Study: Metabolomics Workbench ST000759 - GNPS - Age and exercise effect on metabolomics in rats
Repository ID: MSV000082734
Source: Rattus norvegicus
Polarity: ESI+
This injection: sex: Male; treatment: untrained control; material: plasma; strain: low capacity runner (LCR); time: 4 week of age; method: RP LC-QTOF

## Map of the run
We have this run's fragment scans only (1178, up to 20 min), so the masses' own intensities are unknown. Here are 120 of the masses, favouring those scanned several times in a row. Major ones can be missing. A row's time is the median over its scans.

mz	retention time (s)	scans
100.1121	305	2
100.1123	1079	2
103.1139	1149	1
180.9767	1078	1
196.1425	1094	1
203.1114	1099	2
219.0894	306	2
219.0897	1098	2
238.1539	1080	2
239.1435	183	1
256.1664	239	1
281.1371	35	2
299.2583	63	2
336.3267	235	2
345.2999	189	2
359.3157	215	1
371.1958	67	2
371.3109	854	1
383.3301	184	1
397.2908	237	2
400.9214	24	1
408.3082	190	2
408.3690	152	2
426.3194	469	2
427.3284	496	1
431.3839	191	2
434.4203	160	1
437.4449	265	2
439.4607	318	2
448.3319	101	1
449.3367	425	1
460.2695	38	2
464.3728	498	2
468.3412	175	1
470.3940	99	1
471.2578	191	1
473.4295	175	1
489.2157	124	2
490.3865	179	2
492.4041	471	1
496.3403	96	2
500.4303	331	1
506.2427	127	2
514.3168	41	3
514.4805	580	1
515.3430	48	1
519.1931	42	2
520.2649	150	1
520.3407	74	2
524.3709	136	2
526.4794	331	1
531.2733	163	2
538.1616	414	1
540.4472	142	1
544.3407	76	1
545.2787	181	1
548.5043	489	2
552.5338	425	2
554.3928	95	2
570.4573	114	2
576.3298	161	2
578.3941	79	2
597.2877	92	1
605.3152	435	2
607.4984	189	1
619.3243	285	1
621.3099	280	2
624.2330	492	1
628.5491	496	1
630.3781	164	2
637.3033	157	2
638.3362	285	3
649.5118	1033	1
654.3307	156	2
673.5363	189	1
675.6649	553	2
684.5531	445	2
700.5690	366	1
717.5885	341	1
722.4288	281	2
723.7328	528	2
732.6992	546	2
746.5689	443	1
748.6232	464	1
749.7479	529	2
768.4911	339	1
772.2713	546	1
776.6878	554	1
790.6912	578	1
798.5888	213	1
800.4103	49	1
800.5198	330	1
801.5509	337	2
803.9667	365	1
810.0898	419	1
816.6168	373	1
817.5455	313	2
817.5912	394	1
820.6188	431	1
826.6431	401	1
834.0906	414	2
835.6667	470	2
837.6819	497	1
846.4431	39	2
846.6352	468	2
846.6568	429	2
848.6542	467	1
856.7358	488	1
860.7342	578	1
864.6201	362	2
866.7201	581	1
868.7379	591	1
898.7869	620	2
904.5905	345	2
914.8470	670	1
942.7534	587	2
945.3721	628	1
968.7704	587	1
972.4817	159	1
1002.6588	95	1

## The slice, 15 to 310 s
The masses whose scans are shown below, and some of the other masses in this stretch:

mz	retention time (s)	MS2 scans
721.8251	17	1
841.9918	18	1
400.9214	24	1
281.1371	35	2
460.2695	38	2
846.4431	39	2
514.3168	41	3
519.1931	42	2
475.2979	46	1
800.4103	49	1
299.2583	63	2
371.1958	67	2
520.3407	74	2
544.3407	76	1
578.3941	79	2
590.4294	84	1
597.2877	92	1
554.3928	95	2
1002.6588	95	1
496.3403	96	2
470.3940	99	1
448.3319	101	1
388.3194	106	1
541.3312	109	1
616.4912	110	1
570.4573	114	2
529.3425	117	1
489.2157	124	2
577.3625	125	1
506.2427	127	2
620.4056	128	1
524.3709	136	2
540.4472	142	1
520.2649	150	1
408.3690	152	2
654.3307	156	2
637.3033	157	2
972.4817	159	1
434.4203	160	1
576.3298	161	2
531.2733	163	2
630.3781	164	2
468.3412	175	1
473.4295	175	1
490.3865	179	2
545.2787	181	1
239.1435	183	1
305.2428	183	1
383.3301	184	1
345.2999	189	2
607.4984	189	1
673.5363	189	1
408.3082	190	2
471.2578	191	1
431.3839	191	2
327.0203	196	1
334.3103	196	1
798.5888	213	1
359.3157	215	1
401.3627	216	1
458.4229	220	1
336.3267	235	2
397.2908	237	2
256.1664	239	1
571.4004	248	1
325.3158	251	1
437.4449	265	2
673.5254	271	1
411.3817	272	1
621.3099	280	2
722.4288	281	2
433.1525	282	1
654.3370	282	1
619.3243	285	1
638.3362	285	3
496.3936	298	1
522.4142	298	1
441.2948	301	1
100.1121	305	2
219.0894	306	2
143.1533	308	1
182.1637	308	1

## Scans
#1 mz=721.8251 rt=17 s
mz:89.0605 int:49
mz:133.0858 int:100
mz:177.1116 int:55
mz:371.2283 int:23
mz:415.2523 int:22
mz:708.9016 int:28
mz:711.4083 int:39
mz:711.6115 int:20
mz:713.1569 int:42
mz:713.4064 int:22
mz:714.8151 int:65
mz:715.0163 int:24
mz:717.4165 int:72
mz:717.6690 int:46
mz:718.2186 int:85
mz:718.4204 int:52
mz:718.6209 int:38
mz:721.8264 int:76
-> By mass alone: 89.0605 C4H9O2+. Often a marker: 89.0605 (polyethylene glycol unit); isomers are possible. No confident formula. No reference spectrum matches.

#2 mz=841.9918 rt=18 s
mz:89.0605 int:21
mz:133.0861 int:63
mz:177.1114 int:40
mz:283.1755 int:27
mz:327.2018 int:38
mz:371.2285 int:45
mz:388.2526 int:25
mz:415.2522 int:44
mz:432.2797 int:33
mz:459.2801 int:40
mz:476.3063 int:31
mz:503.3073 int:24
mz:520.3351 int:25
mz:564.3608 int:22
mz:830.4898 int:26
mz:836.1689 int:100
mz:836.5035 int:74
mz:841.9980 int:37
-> By mass alone: 89.0605 C4H9O2+. Often a marker: 89.0605 (polyethylene glycol unit); isomers are possible. No confident formula. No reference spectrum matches.

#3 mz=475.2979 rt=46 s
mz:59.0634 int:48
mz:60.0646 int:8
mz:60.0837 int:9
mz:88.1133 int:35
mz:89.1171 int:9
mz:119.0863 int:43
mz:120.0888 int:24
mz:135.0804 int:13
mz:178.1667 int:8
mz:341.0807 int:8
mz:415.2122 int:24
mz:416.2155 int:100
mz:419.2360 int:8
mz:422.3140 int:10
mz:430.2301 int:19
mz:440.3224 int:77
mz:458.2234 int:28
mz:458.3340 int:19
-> By mass alone: 119.0863 C9H11+, 88.1133 C5H14N+. No confident formula. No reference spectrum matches.

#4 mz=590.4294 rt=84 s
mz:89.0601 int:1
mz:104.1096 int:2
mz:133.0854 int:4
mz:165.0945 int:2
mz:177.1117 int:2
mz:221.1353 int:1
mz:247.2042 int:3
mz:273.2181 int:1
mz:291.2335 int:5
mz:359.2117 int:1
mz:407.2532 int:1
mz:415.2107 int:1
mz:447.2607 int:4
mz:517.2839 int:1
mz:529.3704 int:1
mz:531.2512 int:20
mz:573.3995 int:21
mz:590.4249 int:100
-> Tentatively CCCCCCCCCc1ccc(OCCOCCOCCOCCOCCOCCOCCOCCO)cc1 (C31H56O9, [M+NH4]+). (p = 0.60).
Annotated peaks:
- 590.4249 C31H60NO9+ precursor
- 573.3995 C31H57O9+ (NH3 lost)
- 529.3704 C29H53O8+ (C2H7NO lost)
- 447.2607 C22H39O9+
- 291.2335 C19H31O2+
- 247.2042 C17H27O+
Candidates for C31H56O9 [M+NH4]+, with the chance of each:
- CCCCCCCCCc1ccc(OCCOCCOCCOCCOCCOCCOCCOCCO)cc1 0.60
- CCCCC(CCCC)c1ccc(OCCOCCOCCOCCOCCOCCOCCOCCO)cc1 0.03
- something else 0.37

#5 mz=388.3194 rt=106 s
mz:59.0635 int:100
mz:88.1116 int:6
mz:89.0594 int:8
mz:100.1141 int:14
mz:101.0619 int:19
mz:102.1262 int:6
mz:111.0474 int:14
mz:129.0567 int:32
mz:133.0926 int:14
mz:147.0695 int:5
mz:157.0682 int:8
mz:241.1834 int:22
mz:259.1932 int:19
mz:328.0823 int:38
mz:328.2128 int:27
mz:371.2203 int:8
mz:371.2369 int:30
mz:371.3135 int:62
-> By mass alone: 89.0594 C4H9O2+, 88.1116 C5H14N+. No confident formula. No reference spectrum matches.

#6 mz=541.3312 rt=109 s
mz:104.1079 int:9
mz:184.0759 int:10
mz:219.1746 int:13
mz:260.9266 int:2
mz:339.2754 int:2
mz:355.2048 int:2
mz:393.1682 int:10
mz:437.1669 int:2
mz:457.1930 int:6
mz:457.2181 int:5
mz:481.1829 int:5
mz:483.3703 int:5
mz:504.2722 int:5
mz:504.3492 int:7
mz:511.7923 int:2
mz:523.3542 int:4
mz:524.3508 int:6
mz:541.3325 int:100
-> By mass alone: 104.1079 C5H14NO+. Often a marker: 104.1079 (choline); isomers are possible. No confident formula. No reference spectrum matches.

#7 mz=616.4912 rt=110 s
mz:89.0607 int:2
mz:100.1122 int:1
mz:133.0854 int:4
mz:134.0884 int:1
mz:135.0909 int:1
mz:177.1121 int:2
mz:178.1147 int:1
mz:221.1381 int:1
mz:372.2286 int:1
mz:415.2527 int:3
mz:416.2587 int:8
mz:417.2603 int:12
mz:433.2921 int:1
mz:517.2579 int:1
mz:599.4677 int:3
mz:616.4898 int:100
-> Ion formula probably C31H68NO10+. What was isolated is the M+2 isotope of that ion.

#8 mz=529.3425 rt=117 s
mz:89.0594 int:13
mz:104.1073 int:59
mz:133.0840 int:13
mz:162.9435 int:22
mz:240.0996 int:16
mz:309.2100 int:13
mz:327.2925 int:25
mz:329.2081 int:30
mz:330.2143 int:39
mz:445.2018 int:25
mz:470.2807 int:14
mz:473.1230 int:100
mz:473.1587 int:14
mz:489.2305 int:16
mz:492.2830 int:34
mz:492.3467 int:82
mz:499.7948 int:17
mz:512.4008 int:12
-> By mass alone: 104.1073 C5H14NO+, 89.0594 C4H9O2+. Often a marker: 104.1073 (choline); isomers are possible. No confident formula. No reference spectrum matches.

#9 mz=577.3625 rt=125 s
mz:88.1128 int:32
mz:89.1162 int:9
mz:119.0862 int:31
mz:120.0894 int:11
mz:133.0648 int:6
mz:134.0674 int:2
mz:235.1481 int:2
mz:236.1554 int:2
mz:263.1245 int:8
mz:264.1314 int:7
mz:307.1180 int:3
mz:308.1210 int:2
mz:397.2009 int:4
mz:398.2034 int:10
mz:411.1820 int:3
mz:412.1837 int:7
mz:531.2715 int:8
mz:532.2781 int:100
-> By mass alone: 119.0862 C9H11+, 88.1128 C5H14N+. No confident formula. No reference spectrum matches.

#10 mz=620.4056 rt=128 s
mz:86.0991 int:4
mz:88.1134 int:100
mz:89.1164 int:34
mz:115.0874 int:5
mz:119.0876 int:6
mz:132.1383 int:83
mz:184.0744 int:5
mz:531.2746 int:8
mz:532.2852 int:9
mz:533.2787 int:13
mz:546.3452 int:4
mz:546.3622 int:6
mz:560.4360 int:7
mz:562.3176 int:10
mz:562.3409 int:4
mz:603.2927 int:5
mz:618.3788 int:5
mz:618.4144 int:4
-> By mass alone: 132.1383 C7H18NO+, 115.0874 C5H11N2O+, 88.1134 C5H14N+. No confident formula. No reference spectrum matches.

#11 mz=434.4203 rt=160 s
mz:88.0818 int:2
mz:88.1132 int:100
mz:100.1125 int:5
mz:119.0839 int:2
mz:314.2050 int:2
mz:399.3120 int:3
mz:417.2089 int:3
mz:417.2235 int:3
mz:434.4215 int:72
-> By mass alone: 100.1125 C6H14N+, 88.1132 C5H14N+. No confident formula. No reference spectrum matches.

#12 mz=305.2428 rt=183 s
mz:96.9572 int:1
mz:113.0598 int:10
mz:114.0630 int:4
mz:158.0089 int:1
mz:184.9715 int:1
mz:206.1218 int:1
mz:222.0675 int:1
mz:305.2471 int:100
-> Composition C18H34NaO2+; not identified further. Another ion of the same compound would help confirm this. (p = 0.92).
Annotated peaks:
- 305.2471 C18H34NaO2+ precursor
- 113.0598 C6H9O2+

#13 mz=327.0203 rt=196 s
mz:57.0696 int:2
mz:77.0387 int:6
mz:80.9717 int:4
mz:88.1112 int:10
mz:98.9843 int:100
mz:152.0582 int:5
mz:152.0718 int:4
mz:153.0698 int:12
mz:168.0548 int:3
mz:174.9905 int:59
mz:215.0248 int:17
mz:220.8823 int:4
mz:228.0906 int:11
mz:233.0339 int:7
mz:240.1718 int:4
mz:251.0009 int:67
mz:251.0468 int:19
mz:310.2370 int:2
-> By mass alone: 88.1112 C5H14N+, 77.0387 C6H5+. Ranked ion formulas (unconfirmed): C13H12ClN2O4S+, score 0.22. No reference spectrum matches.

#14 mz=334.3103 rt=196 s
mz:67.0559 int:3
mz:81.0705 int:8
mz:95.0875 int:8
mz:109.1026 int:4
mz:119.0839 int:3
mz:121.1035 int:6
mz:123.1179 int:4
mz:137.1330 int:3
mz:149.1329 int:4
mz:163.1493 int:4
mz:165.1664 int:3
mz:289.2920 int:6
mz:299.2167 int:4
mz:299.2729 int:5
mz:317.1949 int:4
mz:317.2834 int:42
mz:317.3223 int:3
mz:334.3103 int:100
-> Composition C22H40NO+; not identified further. (p = 0.99).
Annotated peaks:
- 334.3103 C22H40NO+ precursor
- 317.2834 C22H37O+ (NH3 lost)
- 299.2729 C22H35+ (H2O + NH3 lost)
- 289.2920 C21H37+ (CH3NO lost)
- 163.1493 C12H19+
- 149.1329 C11H17+
- 137.1330 C10H17+
- 123.1179 C9H15+
- 109.1026 C8H13+
- 81.0705 C6H9+

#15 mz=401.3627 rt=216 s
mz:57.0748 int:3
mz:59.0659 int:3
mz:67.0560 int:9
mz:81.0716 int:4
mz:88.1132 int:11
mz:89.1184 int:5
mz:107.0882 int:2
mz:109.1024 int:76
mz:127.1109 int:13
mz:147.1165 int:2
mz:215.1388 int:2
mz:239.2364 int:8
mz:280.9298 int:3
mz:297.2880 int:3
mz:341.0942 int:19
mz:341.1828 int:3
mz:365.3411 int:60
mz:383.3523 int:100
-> Likely formula C24H48O4 ([M+H]+, ion C24H49O4+). (p = 0.99).
Annotated peaks:
- 383.3523 C24H47O3+ (H2O lost)
- 365.3411 C24H45O2+ (2 H2O lost)
- 239.2364 C16H31O+
- 127.1109 C8H15O+
- 109.1024 C8H13+

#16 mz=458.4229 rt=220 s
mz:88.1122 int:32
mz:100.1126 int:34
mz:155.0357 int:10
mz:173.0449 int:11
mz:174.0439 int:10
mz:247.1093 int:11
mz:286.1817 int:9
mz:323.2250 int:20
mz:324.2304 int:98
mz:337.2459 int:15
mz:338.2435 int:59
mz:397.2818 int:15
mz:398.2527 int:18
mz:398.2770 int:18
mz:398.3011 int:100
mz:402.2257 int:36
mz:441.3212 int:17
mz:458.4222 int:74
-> By mass alone: 100.1126 C6H14N+, 88.1122 C5H14N+. No confident formula. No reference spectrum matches.

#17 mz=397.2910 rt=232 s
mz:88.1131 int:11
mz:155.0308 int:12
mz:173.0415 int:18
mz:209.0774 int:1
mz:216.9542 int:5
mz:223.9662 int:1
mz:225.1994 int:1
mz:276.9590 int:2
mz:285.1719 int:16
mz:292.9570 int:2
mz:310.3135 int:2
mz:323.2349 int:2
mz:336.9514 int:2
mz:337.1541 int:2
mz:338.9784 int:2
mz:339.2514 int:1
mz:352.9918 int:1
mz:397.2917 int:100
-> By mass alone: 88.1131 C5H14N+. No confident formula. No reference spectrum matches.

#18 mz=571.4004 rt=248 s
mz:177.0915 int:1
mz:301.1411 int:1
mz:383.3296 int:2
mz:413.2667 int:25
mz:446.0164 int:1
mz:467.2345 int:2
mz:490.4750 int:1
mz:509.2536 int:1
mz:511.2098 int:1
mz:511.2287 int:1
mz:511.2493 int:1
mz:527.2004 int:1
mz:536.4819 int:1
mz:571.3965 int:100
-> Ranked ion formulas (unconfirmed): C35H55O6+, score 0.23. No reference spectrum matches.

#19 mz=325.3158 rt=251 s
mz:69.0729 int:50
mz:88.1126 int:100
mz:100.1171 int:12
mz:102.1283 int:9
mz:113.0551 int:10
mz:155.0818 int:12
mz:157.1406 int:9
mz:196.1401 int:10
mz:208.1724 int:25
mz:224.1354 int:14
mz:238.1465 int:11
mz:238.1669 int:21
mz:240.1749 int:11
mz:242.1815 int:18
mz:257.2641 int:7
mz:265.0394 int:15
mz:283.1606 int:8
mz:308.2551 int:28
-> By mass alone: 102.1283 C6H16N+, 88.1126 C5H14N+. No confident formula. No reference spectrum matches.

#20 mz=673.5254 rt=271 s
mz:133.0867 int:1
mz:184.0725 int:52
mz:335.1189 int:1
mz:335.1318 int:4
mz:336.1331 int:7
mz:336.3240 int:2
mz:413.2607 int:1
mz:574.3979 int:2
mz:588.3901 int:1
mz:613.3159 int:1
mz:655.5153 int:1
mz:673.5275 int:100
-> [M+H]+ of SM 32:2;O2, C37H73N2O6P (rule-based lipid annotation).
Annotated peaks:
- 673.5275 C37H74N2O6P+ precursor
- 184.0725 C5H15NO4P+

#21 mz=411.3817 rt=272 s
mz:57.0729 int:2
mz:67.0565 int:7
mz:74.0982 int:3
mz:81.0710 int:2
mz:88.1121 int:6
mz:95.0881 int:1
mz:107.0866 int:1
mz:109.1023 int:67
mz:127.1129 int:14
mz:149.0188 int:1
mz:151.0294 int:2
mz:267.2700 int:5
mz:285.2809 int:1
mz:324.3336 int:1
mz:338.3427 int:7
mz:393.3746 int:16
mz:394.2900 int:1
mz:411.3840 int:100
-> Composition C26H51O3+; not identified further. (p = 1.00). Class: Fatty Acyls.
Annotated peaks:
- 411.3840 C26H51O3+ precursor
- 393.3746 C26H49O2+ (H2O lost)
- 267.2700 C18H35O+
- 127.1129 C8H15O+
- 109.1023 C8H13+

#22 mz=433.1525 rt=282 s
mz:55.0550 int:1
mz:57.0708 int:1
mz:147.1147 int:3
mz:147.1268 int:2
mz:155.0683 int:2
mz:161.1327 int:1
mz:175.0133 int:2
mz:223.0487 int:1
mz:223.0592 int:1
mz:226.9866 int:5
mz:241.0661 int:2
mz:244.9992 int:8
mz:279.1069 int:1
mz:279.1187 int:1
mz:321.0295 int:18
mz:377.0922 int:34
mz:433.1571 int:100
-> Ion formula probably C19H31O7P2+. (p = 0.54).
Annotated peaks:
- 433.1571 C19H31O7P2+ precursor
- 377.0922 C15H23O7P2+ (C4H8 lost)
- 321.0295 C11H15O7P2+
- 244.9992 C5H11O7P2+
- 226.9866 C5H9O6P2+
Candidates for C19H30O7P2 [M+H]+, with the chance of each:
- CC(C)(C)c1ccc(OP2(=O)OCC3(COP(=O)(O)C3)CO2)c(C(C)(C)C)c1 (in silico) 0.16
- something else 0.84

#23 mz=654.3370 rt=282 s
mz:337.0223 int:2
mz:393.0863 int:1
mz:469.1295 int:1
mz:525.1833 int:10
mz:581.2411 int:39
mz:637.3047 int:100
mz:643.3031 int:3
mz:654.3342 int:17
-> Ion formula probably C33H54NO8P2+. (p = 0.65).
Annotated peaks:
- 654.3342 C33H54NO8P2+ precursor
- 637.3047 C33H51O8P2+ (NH3 lost)
- 581.2411 C29H43O8P2+ (C4H11N lost)
- 525.1833 C25H35O8P2+
Candidates for C33H50O8P2 [M+NH4]+, with the chance of each:
- CC(C)(C)c1ccc(OP2(=O)OCC3(CO2)COP(=O)(Oc2ccc(C(C)(C)C)cc2C(C)(C)C)OC3)c(C(C)(C)C)c1 0.43
- something else 0.57

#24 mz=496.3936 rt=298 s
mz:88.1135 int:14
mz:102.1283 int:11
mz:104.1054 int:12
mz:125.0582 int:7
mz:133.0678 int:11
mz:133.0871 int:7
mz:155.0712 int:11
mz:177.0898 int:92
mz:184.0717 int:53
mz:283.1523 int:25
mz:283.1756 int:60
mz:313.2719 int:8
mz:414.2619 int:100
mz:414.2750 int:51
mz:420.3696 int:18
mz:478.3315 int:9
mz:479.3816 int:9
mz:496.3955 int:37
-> By mass alone: 102.1283 C6H16N+, 88.1135 C5H14N+. No confident formula. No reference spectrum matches.

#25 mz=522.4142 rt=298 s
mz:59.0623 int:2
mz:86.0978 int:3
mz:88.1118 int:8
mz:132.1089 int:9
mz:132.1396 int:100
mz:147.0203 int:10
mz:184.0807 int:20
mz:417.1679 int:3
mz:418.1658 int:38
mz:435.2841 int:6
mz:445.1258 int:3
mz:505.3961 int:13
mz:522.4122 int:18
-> By mass alone: 132.1396 C7H18NO+, 88.1118 C5H14N+. No confident formula. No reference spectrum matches.

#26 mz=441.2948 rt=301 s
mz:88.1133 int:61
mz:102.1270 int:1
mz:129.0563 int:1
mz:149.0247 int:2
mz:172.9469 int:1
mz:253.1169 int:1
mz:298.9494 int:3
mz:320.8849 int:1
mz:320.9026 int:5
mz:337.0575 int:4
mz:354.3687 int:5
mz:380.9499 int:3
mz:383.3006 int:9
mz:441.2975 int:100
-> Ion formula probably C26H42NaO4+. Another ion of the same compound would help confirm this.

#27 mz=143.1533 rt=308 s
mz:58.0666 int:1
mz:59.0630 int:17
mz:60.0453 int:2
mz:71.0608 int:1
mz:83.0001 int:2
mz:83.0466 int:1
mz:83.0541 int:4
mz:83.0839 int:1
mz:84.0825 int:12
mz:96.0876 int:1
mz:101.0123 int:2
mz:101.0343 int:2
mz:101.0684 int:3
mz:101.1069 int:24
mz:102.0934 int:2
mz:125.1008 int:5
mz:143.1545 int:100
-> Losses from the precursor: C3H6 to 101.1069. By mass alone: 101.1069 C5H13N2+. No confident formula. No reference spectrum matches.

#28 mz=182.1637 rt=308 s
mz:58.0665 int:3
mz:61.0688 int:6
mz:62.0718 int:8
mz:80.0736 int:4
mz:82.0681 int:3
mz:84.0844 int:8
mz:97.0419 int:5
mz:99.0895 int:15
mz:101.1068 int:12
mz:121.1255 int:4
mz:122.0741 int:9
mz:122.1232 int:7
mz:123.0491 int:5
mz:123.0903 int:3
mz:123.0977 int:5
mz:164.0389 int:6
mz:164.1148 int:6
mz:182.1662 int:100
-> Ion formula probably C10H20N3+. The call may need more than this one scan.

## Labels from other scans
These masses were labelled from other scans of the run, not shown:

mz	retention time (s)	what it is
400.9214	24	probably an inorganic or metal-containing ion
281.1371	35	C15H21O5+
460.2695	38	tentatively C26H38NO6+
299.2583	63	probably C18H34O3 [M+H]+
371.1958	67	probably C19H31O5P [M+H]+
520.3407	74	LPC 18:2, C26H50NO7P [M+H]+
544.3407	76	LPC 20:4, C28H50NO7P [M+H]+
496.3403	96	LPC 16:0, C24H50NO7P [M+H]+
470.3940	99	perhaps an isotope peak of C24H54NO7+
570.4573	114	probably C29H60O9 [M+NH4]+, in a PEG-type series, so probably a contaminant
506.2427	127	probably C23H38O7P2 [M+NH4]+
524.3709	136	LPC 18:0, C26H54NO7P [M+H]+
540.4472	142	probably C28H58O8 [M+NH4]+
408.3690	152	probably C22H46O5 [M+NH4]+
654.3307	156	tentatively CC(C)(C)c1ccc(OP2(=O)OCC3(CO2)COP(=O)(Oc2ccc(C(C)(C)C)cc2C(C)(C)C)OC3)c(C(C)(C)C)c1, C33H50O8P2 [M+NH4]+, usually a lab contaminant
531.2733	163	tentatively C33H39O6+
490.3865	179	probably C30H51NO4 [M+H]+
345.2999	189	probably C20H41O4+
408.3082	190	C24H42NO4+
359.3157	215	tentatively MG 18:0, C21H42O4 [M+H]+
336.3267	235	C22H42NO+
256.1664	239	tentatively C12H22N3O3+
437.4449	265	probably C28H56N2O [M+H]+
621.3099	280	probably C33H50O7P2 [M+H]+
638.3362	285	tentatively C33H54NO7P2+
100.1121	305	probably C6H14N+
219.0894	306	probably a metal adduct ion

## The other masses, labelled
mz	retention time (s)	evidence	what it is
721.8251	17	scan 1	unassigned
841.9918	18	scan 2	unassigned
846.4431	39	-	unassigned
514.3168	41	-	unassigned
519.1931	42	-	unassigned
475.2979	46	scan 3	unassigned
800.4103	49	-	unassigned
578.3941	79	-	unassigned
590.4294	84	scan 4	tentatively CCCCCCCCCc1ccc(OCCOCCOCCOCCOCCOCCOCCOCCO)cc1, C31H56O9 [M+NH4]+, usually a lab contaminant
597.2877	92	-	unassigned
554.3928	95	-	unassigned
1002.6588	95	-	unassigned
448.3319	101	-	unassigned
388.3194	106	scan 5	unassigned
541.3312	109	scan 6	unassigned
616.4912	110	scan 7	perhaps an isotope peak of C31H68NO10+
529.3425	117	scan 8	unassigned
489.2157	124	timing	probably [M+H]+ of the molecule that gives 506.2427 (C23H38O7P2)
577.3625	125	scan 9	unassigned
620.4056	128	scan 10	unassigned
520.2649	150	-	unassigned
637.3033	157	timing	probably [M+H]+ of the molecule that gives 654.3307 (C33H50O8P2), usually a lab contaminant
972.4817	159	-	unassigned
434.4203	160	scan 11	unassigned
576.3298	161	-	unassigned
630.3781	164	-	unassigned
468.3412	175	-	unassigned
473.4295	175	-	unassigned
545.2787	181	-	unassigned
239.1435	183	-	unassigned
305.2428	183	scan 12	probably C18H34NaO2+
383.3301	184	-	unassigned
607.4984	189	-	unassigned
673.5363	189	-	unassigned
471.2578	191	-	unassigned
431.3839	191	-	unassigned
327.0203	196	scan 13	unassigned
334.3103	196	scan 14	C22H40NO+
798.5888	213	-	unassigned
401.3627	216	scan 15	probably C24H48O4 [M+H]+
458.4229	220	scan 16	unassigned
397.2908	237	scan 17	unassigned
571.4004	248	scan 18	unassigned
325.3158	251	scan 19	unassigned
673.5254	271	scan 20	SM 32:2;O2, C37H73N2O6P [M+H]+
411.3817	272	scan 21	C26H51O3+
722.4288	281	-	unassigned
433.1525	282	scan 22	tentatively C19H31O7P2+
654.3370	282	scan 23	tentatively C33H54NO8P2+
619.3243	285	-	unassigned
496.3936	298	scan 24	unassigned
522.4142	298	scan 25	unassigned
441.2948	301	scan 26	tentatively C26H42NaO4+
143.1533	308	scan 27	unassigned
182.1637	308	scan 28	tentatively C10H20N3+

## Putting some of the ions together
- At 127 s, 2 masses probably come from one molecule, C23H38O7P2: 506.2427 [M+NH4]+ and 489.2157 [M+H]+.
- At 156 s, 2 masses probably come from one molecule, tentatively CC(C)(C)c1ccc(OP2(=O)OCC3(CO2)COP(=O)(Oc2ccc(C(C)(C)C)cc2C(C)(C)C)OC3)c(C(C)(C)C)c1 (C33H50O8P2), usually a lab contaminant: 654.3307 [M+NH4]+ and 637.3033 [M+H]+.